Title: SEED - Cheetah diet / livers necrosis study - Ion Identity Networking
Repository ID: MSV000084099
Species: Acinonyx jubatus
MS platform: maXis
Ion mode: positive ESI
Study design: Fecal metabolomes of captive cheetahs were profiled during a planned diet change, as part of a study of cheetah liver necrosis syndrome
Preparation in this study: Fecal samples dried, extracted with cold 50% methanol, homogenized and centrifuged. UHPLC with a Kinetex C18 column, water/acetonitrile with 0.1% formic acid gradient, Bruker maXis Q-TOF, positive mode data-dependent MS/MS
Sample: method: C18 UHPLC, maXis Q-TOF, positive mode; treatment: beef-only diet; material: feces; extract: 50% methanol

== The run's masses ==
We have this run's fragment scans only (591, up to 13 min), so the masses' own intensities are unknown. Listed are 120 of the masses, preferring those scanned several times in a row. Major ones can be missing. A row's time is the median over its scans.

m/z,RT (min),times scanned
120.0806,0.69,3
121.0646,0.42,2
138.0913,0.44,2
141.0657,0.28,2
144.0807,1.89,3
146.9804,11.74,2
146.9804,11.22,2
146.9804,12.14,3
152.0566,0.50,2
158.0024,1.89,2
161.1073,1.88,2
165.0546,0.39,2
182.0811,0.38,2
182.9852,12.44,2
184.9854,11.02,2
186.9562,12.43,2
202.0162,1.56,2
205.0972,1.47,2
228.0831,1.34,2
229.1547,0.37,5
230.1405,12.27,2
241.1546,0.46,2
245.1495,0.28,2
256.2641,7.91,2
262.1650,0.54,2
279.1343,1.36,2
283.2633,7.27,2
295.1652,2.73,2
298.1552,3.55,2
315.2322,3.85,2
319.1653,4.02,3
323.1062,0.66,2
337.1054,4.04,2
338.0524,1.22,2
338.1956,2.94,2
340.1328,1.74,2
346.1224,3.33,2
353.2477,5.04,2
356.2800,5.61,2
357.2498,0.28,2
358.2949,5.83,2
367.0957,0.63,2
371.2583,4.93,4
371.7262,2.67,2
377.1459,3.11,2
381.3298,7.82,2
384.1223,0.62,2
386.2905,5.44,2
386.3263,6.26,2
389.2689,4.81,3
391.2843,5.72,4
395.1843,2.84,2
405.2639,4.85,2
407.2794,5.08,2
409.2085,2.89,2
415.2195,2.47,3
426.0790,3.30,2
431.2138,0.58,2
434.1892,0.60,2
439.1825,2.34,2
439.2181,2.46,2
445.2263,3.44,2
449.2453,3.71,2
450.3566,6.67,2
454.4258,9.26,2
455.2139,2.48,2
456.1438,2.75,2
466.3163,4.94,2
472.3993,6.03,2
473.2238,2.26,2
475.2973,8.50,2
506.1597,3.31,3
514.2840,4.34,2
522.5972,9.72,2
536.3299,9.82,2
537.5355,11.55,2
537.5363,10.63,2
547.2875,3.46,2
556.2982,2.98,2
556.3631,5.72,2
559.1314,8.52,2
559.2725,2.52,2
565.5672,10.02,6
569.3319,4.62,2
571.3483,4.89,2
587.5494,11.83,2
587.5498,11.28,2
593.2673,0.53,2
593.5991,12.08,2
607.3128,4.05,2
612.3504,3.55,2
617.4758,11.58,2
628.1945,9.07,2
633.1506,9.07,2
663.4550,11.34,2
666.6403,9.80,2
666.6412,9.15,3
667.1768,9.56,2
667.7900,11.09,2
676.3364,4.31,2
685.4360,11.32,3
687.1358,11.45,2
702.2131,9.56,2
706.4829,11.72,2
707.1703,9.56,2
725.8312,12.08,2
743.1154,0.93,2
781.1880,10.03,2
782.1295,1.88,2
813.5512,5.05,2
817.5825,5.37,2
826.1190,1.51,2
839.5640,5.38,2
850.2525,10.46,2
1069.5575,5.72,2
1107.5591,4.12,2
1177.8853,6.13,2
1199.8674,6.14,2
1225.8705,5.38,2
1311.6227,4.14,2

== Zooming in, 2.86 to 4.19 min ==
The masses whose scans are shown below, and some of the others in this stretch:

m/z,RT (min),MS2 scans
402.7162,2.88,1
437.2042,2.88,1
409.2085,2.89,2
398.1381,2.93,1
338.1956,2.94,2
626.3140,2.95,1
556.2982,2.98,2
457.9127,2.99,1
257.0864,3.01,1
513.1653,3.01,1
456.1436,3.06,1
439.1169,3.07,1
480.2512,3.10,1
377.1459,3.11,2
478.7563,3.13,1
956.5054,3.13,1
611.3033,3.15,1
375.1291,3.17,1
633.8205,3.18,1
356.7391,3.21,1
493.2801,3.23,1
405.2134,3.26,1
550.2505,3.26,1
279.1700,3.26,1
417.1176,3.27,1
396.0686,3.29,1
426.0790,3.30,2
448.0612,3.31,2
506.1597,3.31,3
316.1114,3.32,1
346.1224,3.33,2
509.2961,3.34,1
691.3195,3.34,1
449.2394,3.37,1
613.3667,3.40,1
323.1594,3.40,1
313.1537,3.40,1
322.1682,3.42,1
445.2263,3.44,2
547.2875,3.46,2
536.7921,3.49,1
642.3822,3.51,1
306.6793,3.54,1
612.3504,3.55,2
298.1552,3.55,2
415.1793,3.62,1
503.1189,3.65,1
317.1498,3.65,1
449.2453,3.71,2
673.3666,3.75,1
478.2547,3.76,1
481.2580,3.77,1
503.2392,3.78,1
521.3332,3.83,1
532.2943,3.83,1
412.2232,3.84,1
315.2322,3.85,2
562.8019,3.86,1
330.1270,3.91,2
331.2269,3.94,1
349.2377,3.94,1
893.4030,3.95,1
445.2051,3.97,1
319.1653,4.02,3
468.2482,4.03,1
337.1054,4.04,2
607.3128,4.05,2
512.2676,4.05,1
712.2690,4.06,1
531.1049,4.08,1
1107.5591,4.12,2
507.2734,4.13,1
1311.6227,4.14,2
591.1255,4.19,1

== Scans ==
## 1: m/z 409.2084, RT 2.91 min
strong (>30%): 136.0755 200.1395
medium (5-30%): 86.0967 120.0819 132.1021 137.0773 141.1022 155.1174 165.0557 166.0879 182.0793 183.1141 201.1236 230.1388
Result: [M+H]+ of C19H28N4O6; a weak lead is Asn-Tyr-Leu, CC(C)CC(NC(=O)C(Cc1ccc(O)cc1)NC(=O)C(N)CC(N)=O)C(=O)O or something close to it. (p = 0.52). Class: Polypeptides.
Annotated peaks:
  86.0967 = C5H12N+
  132.1021 = C6H14NO2+
  136.0755 = C8H10NO+
  141.1022 = C7H13N2O+
  155.1174 = C8H15N2O+
  200.1395 = C9H18N3O2+
  201.1236 = C9H17N2O3+
  230.1388 = C11H20NO4+

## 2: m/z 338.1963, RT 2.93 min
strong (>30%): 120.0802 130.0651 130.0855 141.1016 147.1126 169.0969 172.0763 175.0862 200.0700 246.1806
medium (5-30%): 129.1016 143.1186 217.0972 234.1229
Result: Small ions: 147.1126 C6H15N2O2+, 130.0651 C9H8N+, 120.0802 C8H10N+. Possible markers: 130.0651 (indole methylene), 120.0802 (phenylalanine immonium).

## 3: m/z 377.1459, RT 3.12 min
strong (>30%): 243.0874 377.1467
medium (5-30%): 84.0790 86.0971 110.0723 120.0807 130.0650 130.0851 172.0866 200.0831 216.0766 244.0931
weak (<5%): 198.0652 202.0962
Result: Likely Riboflavin, Cc1cc2nc3c(=O)[nH]c(=O)nc-3n(CC(O)C(O)C(O)CO)c2cc1C (C17H20N4O6, [M+H]+). (p = 0.90). Class: Pteridines and derivatives.
Annotated peaks:
  86.0971 = C5H12N+
  120.0807 = C8H10N+
  130.0650 = C9H8N+
  172.0866 = C10H10N3+
  198.0652 = C11H8N3O+
  216.0766 = C11H10N3O2+
  243.0874 = C12H11N4O2+
  377.1467 = C17H21N4O6+ precursor
Candidates for C17H20N4O6 [M+H]+, with the chance of each:
  Riboflavin, Cc1cc2nc3c(=O)[nH]c(=O)nc-3n(CC(O)C(O)C(O)CO)c2cc1C, p=0.90
  other, p=0.10

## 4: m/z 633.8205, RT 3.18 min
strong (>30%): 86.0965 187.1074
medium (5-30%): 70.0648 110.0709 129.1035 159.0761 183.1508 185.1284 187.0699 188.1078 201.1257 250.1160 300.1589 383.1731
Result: Small ions: 159.0761 C6H11N2O3+, 110.0709 C5H8N3+, 86.0965 C5H12N+, 70.0648 C4H8N+. Possible markers: 86.0965 (leucine or isoleucine immonium), 70.0648 (proline immonium).

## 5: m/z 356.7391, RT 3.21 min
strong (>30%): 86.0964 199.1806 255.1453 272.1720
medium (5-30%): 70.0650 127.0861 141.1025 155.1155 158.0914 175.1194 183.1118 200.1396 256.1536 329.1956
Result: Small ions: 141.1025 C7H13N2O+, 86.0964 C5H12N+, 70.0650 C4H8N+. Possible markers: 86.0964 (leucine or isoleucine immonium), 70.0650 (proline immonium).

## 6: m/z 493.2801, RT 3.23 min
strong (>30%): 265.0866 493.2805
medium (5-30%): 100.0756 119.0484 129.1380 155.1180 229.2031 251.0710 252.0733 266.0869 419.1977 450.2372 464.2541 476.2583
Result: [M+H]+ of C28H36N4O4; a weak lead is O=C1C2c3cc(ccc3OC2c2ccc(O)cc2)C2CC(O)=NCCCN1CCCCNCCCN2 or something close to it. (p = 0.51).
Annotated peaks:
  100.0756 = C5H10NO+
  119.0484 = C8H7O+
  129.1380 = C7H17N2+
  155.1180 = C8H15N2O+
  251.0710 = C16H11O3+
  265.0866 = C17H13O3+
  419.1977 = C25H27N2O4+ loss of C3H10N2
  450.2372 = C26H32N3O4+ loss of C2H5N
  464.2541 = C27H34N3O4+ loss of CH3N
  493.2805 = C28H37N4O4+ precursor
Candidates for C28H36N4O4 [M+H]+, with the chance of each:
  O=C1C2c3cc(ccc3OC2c2ccc(O)cc2)C2CC(O)=NCCCN1CCCCNCCCN2, p=0.35
  O=C1CC2NCCCNCCCCN(CCCN1)C(=O)C=Cc1ccc(O)c(c1)Oc1ccc2cc1, p=0.12
  O=C1CC2NCCCNCCCCN(CCCN1)C(=O)C1c3c(cccc32)OC1c1ccc(O)cc1, p=0.11
  O=C1CC2NCCCCNCCCN(CCCN1)C(=O)C1c3cc2ccc3OC1c1ccc(O)cc1, p=0.06
  other, p=0.36

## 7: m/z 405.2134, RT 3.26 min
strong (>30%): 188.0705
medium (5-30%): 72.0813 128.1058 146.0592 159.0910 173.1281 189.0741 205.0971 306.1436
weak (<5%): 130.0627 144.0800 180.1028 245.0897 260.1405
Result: [M+H]+ of C20H28N4O5; probably CC(C)C(N)C(=O)NC(C(=O)NC(Cc1c[nH]c2ccccc12)C(=O)O)C(C)O or a near isomer. (p = 0.73). Class: Polypeptides.
Annotated peaks:
  72.0813 = C4H10N+
  144.0800 = C10H10N+
  146.0592 = C9H8NO+
  159.0910 = C10H11N2+
  173.1281 = C8H17N2O2+
  188.0705 = C11H10NO2+
  205.0971 = C11H13N2O2+
  306.1436 = C15H20N3O4+ loss of C5H9NO

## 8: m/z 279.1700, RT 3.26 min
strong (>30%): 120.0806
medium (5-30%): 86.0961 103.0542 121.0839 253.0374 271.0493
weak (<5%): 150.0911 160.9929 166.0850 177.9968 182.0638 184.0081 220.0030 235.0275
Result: [M+H]+ of C15H22N2O3; a weak lead is 2-[[(2S)-2-amino-3-phenylpropanoyl]amino]hexanoic acid, CCCCC(NC(=O)C(N)Cc1ccccc1)C(=O)O or something close to it. (p = 0.52). Class: Carboxylic acids and derivatives. A better scan would help confirm this.
Annotated peaks:
  86.0961 = C5H12N+
  103.0542 = C8H7+
  120.0806 = C8H10N+
  150.0911 = C9H12NO+

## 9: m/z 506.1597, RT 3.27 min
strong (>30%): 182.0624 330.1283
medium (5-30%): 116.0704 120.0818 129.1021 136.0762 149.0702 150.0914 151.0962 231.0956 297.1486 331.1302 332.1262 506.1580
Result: Ion C23H28N3O8S+, likely [M+H]+ of C23H27N3O8S; structure open. (p = 0.74). Class: Benzimidazoles.
Annotated peaks:
  116.0704 = C5H10NO2+
  129.1021 = C6H13N2O+
  136.0762 = C8H10NO+
  149.0702 = C8H9N2O+
  150.0914 = C9H12NO+
  151.0962 = C6H15O4+
  182.0624 = C9H12NOS+
  231.0956 = C13H15N2S+
  332.1262 = C13H22N3O5S+
  506.1580 = C23H28N3O8S+ precursor

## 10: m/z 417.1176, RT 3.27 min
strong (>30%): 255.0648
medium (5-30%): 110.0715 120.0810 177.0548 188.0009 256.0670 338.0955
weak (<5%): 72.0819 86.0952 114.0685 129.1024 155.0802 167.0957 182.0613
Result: [M+H]+ of C21H20O9; a weak lead is Daidzin, O=c1c(-c2ccc(O)cc2)coc2cc(OC3OC(CO)C(O)C(O)C3O)ccc12 or something close to it. (p = 0.61).
Annotated peaks:
  177.0548 = C10H9O3+
  255.0648 = C15H11O4+
Candidates for C21H20O9 [M+H]+, with the chance of each:
  Daidzin, O=c1c(-c2ccc(O)cc2)coc2cc(OC3OC(CO)C(O)C(O)C3O)ccc12, p=0.46
  other, p=0.54

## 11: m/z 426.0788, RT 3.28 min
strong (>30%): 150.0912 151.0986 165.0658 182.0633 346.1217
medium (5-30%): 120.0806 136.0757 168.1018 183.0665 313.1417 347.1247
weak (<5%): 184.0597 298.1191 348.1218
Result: Ion C17H20N3O6S2+, likely [M+H]+ of C17H19N3O6S2; structure open. (p = 0.75).
Annotated peaks:
  120.0806 = C8H10N+
  136.0757 = C8H10NO+
  150.0912 = C9H12NO+
  151.0986 = C9H13NO+•
  165.0658 = C8H9N2O2+
  168.1018 = C9H14NO2+
  182.0633 = C9H12NOS+
  184.0597 = C8H10NO4+
  298.1191 = C16H16N3O3+
  313.1417 = C17H19N3O3+•
  346.1217 = C17H20N3O3S+ loss of SO3

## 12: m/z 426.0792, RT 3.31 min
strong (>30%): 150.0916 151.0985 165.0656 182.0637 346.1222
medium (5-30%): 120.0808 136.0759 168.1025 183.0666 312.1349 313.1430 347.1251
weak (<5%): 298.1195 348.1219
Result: Ion C17H20N3O6S2+, likely [M+H]+ of C17H19N3O6S2; structure open. (p = 0.75).
Annotated peaks:
  120.0808 = C8H10N+
  136.0759 = C8H10NO+
  150.0916 = C9H12NO+
  151.0985 = C9H13NO+•
  165.0656 = C8H9N2O2+
  168.1025 = C9H14NO2+
  182.0637 = C9H12NOS+
  298.1195 = C16H16N3O3+
  312.1349 = C17H18N3O3+
  313.1430 = C17H19N3O3+•
  346.1222 = C17H20N3O3S+ loss of SO3

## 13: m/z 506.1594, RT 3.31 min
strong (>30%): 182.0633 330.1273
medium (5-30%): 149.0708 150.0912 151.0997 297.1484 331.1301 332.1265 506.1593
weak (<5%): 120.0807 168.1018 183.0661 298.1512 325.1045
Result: Ion C23H28N3O8S+, likely [M+H]+ of C23H27N3O8S; structure open. (p = 0.77). Class: Benzimidazoles.
Annotated peaks:
  149.0708 = C8H9N2O+
  150.0912 = C9H12NO+
  182.0633 = C9H12NOS+
  330.1273 = C17H20N3O2S+
  506.1593 = C23H28N3O8S+ precursor

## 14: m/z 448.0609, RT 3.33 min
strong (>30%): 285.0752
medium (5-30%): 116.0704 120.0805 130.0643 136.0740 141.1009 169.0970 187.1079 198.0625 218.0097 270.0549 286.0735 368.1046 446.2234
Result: Comes out with scan 11, and together they fit one molecule, C17H19N3O6S2, as [M+H]+ there and [M+Na]+ here. That would make the ion C17H19N3NaO6S2+.
Annotated peaks:
  116.0704 = C5H10NO2+
  120.0805 = C8H10N+
  130.0643 = C9H8N+
  136.0740 = C6H11NNaO+
  169.0970 = C8H13N2O2+
  187.1079 = C8H15N2O3+
  286.0735 = C12H16NO5S+
  368.1046 = C17H19N3NaO3S+ loss of SO3

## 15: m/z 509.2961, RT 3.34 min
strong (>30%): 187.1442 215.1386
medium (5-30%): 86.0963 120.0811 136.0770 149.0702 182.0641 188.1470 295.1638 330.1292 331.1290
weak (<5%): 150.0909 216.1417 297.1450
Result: Ion C25H41N4O7+, likely [M+H]+ of C25H40N4O7; structure open. (p = 0.86). Class: Polypeptides.
Annotated peaks:
  86.0963 = C5H12N+
  120.0811 = C8H10N+
  149.0702 = C8H9N2O+
  150.0909 = C9H12NO+
  187.1442 = C9H19N2O2+
  215.1386 = C10H19N2O3+
  297.1450 = C14H21N2O5+
  330.1292 = C13H20N3O7+

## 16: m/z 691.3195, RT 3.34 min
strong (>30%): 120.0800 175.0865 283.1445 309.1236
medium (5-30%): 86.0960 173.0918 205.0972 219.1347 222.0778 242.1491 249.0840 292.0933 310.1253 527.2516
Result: Best ion formula, uncertain: C33H47N4O12+. A better scan would help confirm this. (p = 0.69).
Annotated peaks:
  86.0960 = C5H12N+
  120.0800 = C8H10N+
  173.0918 = C7H13N2O3+
  175.0865 = C10H11N2O+
  205.0972 = C11H13N2O2+
  219.1347 = C9H19N2O4+
  222.0778 = C14H10N2O+•
  242.1491 = C11H20N3O3+
  283.1445 = C17H19N2O2+
  292.0933 = C13H14N3O5+
  309.1236 = C18H17N2O3+

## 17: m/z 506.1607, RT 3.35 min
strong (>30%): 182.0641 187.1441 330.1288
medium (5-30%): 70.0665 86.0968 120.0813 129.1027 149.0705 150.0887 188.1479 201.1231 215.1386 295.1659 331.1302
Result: Best ion formula, uncertain: C23H28N3O8S+. (p = 0.55).
Annotated peaks:
  86.0968 = C5H12N+
  120.0813 = C8H10N+
  129.1027 = C6H13N2O+
  149.0705 = C8H9N2O+
  182.0641 = C9H12NOS+
  187.1441 = C9H19N2O2+
  201.1231 = C9H17N2O3+
  215.1386 = C10H19N2O3+
  295.1659 = C15H23N2O4+
  330.1288 = C13H20N3O7+

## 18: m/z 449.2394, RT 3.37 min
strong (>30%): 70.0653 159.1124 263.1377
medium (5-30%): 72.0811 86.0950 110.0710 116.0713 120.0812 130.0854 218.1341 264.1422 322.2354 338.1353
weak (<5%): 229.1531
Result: Ion C22H33N4O6+, likely [M+H]+ of C22H32N4O6; structure open.

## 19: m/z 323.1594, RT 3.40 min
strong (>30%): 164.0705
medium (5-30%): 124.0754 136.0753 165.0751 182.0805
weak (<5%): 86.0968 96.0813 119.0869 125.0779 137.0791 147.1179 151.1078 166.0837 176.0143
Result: Best ion formula, uncertain: C16H23N2O5+. (p = 0.51).
Annotated peaks:
  124.0754 = C7H10NO+
  136.0753 = C8H10NO+
  164.0705 = C9H10NO2+
  182.0805 = C9H12NO3+

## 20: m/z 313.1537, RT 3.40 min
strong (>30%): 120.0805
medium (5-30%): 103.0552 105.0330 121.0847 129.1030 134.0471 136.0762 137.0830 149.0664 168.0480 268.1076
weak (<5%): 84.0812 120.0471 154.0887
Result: [M+H]+ of C18H20N2O3; probably Phe-Phe, NC(Cc1ccccc1)C(=O)NC(Cc1ccccc1)C(=O)O or a near isomer. (p = 0.83). Class: Carboxylic acids and derivatives.
Annotated peaks:
  105.0330 = C7H5O+
  120.0805 = C8H10N+
  129.1030 = C6H13N2O+
  136.0762 = C8H10NO+

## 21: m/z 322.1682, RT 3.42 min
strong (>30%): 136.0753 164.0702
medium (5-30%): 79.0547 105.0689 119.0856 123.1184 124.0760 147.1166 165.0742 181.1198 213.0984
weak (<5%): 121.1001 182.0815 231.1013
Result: Ion C14H28NO5S+, likely [M+H]+ of C14H27NO5S; structure open. (p = 0.92). Class: Carboxylic acids and derivatives. A better scan would help confirm this.
Annotated peaks:
  79.0547 = C6H7+
  105.0689 = C8H9+
  119.0856 = C9H11+
  121.1001 = C9H13+
  124.0760 = C7H10NO+
  136.0753 = C8H10NO+
  147.1166 = C11H15+
  164.0702 = C9H10NO2+

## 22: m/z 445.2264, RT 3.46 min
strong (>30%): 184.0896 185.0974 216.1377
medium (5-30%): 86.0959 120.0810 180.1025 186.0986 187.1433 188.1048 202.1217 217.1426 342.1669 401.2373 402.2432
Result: Losses from the precursor: CO2 to 401.2373. Small ions: 120.0810 C8H10N+, 86.0959 C5H12N+.

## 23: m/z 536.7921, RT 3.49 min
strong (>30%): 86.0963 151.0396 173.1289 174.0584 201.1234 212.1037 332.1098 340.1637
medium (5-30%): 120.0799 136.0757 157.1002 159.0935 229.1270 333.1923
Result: Small ions: 136.0757 C8H10NO+, 86.0963 C5H12N+. Possible markers: 136.0757 (tyrosine immonium), 86.0963 (leucine or isoleucine immonium).

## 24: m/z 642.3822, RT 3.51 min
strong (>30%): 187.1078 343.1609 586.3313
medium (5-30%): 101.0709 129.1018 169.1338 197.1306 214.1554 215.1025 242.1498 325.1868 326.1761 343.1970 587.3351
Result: Ion C29H52N7O9+, likely [M+H]+ of C29H51N7O9; structure open. A better scan would help confirm this. (p = 0.89).
Annotated peaks:
  101.0709 = C4H9N2O+
  129.1018 = C6H13N2O+
  169.1338 = C9H17N2O+
  187.1078 = C8H15N2O3+
  214.1554 = C10H20N3O2+
  215.1025 = C9H15N2O4+
  242.1498 = C11H20N3O3+
  326.1761 = C20H24NO3+
  343.1609 = C14H23N4O6+
  586.3313 = C26H46N6O9+•

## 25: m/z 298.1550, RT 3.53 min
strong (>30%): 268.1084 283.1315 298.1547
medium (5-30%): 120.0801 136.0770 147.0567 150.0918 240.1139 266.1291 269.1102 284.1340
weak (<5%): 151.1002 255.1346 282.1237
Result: [M+H]+ of C17H19N3O2; best candidate, uncertain: COc1ccc2nc(Cc3ncc(C)c(OC)c3C)[nH]c2c1. (p = 0.52).
Annotated peaks:
  120.0801 = C8H10N+
  150.0918 = C9H12NO+
  266.1291 = C16H16N3O+ loss of CH4O
  268.1084 = C15H14N3O2+ loss of C2H6
  282.1237 = C16H16N3O2+ loss of CH4
  283.1315 = C16H17N3O2+•
  298.1547 = C17H20N3O2+ precursor
Candidates for C17H19N3O2 [M+H]+, with the chance of each:
  COc1ccc2nc(Cc3ncc(C)c(OC)c3C)[nH]c2c1, p=0.52
  C=C1C(C)=C(OC)C(C)=CN1c1nc2ccc(OC)cc2[nH]1, p=0.16
  COc1ccc2c(c1)=NC(C)(c1ncc(C)c(OC)c1C)N=2, p=0.04
  other, p=0.28

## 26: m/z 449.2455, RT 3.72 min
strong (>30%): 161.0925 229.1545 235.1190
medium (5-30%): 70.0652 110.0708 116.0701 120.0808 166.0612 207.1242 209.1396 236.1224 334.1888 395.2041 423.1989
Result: Probably not a sample metabolite as such: magnesium adduct ion, MgC17H37N4O8+. (p = 0.81)

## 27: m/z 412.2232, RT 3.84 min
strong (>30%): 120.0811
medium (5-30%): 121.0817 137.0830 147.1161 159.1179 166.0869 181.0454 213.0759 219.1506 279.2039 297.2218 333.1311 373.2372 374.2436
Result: Ion C23H30N3O4+, likely [M+H]+ of C23H29N3O4; structure open. (p = 0.84).
Annotated peaks:
  120.0811 = C8H10N+
  147.1161 = C11H15+
  166.0869 = C9H12NO2+
  297.2218 = C21H29O+
Candidates for C23H29N3O4 [M+H]+, with the chance of each:
  Phe-Val-Phe, CC(C)C(NC(=O)C(N)Cc1ccccc1)C(=O)NC(Cc1ccccc1)C(=O)O, p=0.29
  Val-Phe-Phe, CC(C)C(N)C(=O)NC(Cc1ccccc1)C(=O)NC(Cc1ccccc1)C(=O)O, p=0.17
  Phe-Phe-Val, CC(C)C(NC(=O)C(Cc1ccccc1)NC(=O)C(N)Cc1ccccc1)C(=O)O, p=0.06
  other, p=0.48

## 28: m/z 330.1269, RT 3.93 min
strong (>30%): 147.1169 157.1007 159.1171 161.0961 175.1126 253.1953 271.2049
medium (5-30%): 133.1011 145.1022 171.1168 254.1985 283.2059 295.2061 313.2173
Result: Ion formula C17H20N3O2S+; adduct and structure open. (p = 0.99).
Annotated peaks:
  133.1011 = C10H13+
  147.1169 = C11H15+
  157.1007 = C12H13+
  159.1171 = C12H15+
  161.0961 = C11H13O+
  171.1168 = C13H15+
  175.1126 = C12H15O+

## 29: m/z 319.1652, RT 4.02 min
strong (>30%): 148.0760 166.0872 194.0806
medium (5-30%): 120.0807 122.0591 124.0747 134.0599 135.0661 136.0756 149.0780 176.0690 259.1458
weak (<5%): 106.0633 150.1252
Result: Best ion formula, uncertain: C17H23N2O4+. The call may need more than this one scan. (p = 0.66).
Annotated peaks:
  120.0807 = C8H10N+
  122.0591 = C7H8NO+
  124.0747 = C7H10NO+
  134.0599 = C8H8NO+
  135.0661 = C5H11O4+
  136.0756 = C8H10NO+
  148.0760 = C9H10NO+
  194.0806 = C10H12NO3+

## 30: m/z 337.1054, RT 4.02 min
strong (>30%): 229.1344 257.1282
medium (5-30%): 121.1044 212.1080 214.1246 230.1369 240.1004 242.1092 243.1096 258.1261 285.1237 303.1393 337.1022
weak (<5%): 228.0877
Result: Reads as siloxane background ion. A better scan would help confirm this. (p = 0.93)

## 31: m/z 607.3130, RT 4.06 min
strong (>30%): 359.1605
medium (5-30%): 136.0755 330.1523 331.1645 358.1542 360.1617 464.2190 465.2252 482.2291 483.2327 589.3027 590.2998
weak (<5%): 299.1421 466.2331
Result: Ion C33H43N4O7+, likely [M+H]+ of C33H42N4O7; structure open. (p = 0.91). Class: Tetrapyrroles and derivatives.
Annotated peaks:
  136.0755 = C8H10NO+
  299.1421 = C22H19O+
  331.1645 = C18H23N2O4+
  358.1542 = C22H20N3O2+
  359.1605 = C19H23N2O5+
  466.2331 = C26H32N3O5+
  482.2291 = C26H32N3O6+
  589.3027 = C33H41N4O6+ loss of H2O

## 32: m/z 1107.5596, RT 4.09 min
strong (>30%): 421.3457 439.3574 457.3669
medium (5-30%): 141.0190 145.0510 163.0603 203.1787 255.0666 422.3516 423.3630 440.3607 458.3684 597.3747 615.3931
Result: C53H86O24, [M+H]+: C12(C)CCC3(C)C(=CCC4C5(C)CCC(OC6OC(C(=O)O)C(O)C(O)C6OC6OC(CO)C(O)C(O)C6O)C(C)(CO)C5CCC43C)C1CC(C)(C)C(O)C2OC1OCC(O)C(OC2OC(CO)C(O)C(O)C2O)C1O or an isomer (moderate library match). Belongs to Prenol lipids.
Annotated peaks:
  141.0190 = C6H5O4+
  163.0603 = C6H11O5+
  203.1787 = C15H23+
  421.3457 = C30H45O+
  423.3630 = C30H47O+
  439.3574 = C30H47O2+
  457.3669 = C30H49O3+
  615.3931 = C29H59O13+

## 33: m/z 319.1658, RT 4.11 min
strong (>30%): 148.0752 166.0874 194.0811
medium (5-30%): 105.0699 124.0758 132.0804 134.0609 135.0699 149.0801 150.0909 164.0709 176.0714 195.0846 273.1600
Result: Ion C17H23N2O4+, likely [M+H]+ of C17H22N2O4; structure open. (p = 0.87).
Annotated peaks:
  105.0699 = C8H9+
  124.0758 = C7H10NO+
  132.0804 = C9H10N+
  134.0609 = C8H8NO+
  148.0752 = C9H10NO+
  150.0909 = C9H12NO+
  164.0709 = C9H10NO2+
  176.0714 = C10H10NO2+
  194.0811 = C10H12NO3+
  273.1600 = C16H21N2O2+ loss of CH2O2

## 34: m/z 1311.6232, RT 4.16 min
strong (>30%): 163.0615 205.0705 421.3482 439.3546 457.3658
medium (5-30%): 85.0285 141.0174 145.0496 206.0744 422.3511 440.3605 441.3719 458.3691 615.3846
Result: Ion formula C61H99O30+; adduct and structure open.

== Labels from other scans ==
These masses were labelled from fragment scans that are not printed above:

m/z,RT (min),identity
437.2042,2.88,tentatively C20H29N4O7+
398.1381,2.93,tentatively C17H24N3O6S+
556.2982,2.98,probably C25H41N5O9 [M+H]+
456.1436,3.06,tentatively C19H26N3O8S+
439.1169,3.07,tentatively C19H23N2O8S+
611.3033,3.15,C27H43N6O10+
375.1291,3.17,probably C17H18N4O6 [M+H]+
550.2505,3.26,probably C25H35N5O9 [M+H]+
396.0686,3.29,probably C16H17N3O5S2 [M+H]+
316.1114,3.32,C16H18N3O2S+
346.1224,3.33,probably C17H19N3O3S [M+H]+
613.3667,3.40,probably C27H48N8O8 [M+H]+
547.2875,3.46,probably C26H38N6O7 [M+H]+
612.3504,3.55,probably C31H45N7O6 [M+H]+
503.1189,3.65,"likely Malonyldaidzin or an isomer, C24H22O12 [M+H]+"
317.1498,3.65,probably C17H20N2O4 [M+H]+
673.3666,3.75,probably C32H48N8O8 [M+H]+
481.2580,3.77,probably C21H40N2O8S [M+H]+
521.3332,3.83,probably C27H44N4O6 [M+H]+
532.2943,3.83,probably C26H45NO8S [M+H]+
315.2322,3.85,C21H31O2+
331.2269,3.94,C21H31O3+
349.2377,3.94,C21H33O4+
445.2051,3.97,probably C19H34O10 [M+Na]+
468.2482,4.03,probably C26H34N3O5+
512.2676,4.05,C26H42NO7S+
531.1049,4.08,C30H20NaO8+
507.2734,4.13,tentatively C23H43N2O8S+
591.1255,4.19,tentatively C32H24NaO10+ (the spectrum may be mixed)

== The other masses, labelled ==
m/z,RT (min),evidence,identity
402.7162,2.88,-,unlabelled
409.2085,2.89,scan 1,"tentatively Asn-Tyr-Leu or an isomer, C19H28N4O6 [M+H]+"
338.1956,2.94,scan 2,unlabelled
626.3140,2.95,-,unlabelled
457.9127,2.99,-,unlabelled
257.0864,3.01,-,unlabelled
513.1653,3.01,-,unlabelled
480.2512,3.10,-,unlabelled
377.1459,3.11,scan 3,"likely Riboflavin, C17H20N4O6 [M+H]+"
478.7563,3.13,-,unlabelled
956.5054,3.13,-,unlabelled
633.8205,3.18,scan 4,unlabelled
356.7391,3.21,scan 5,unlabelled
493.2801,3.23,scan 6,"tentatively O=C1C2c3cc(ccc3OC2c2ccc(O)cc2)C2CC(O)=NCCCN1CCCCNCCCN2 or an isomer, C28H36N4O4 [M+H]+"
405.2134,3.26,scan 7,"likely CC(C)C(N)C(=O)NC(C(=O)NC(Cc1c[nH]c2ccccc12)C(=O)O)C(C)O or an isomer, C20H28N4O5 [M+H]+"
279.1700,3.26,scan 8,"tentatively 2-[[(2S)-2-amino-3-phenylpropanoyl]amino]hexanoic acid or an isomer, C15H22N2O3 [M+H]+"
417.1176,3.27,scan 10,"tentatively Daidzin or an isomer, C21H20O9 [M+H]+"
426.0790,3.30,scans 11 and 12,probably C17H19N3O6S2 [M+H]+
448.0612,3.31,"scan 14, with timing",probably [M+Na]+ of the molecule that gives 426.0790 (C17H19N3O6S2)
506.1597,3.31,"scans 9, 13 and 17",probably C23H27N3O8S [M+H]+
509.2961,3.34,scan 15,probably C25H40N4O7 [M+H]+
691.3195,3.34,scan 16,tentatively C33H47N4O12+
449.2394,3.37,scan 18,probably C22H32N4O6 [M+H]+
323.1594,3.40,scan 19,tentatively C16H23N2O5+
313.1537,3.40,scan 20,"likely Phe-Phe or an isomer, C18H20N2O3 [M+H]+"
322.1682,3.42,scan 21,probably C14H27NO5S [M+H]+
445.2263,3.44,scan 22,unlabelled
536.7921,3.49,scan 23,unlabelled
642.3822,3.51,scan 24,probably C29H51N7O9 [M+H]+
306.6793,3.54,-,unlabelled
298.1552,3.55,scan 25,"tentatively COc1ccc2nc(Cc3ncc(C)c(OC)c3C)[nH]c2c1, C17H19N3O2 [M+H]+"
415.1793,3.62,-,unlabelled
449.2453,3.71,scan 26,probably a magnesium adduct ion
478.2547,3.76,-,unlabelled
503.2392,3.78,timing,probably [M+Na]+ of the molecule that gives 481.2580 (C21H40N2O8S)
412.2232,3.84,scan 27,probably C23H29N3O4 [M+H]+
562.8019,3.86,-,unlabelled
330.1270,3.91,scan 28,C17H20N3O2S+
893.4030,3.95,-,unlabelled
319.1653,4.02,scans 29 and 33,probably C17H22N2O4 [M+H]+
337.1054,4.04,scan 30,probably a siloxane background ion
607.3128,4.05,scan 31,probably C33H42N4O7 [M+H]+
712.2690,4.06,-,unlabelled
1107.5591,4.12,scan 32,"tentatively CC1(C)CC2C3=CCC4C5(C)CCC(OC6OC(C(=O)O)C(O)C(O)C6OC6OC(CO)C(O)C(O)C6O)C(C)(CO)C5CCC4(C)C3(C)CCC2(C)C(OC2OCC(O)C(OC3OC(CO)C(O)C(O)C3O)C2O)C1O or an isomer, C53H86O24 [M+H]+"
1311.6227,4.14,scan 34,probably C61H99O30+

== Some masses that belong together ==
- At 3.30 min, 2 masses probably come from one molecule, C17H19N3O6S2: 426.0790 [M+H]+ and 448.0612 [M+Na]+.
- At 3.77 min, 2 masses probably come from one molecule, C21H40N2O8S: 481.2580 [M+H]+ and 503.2392 [M+Na]+.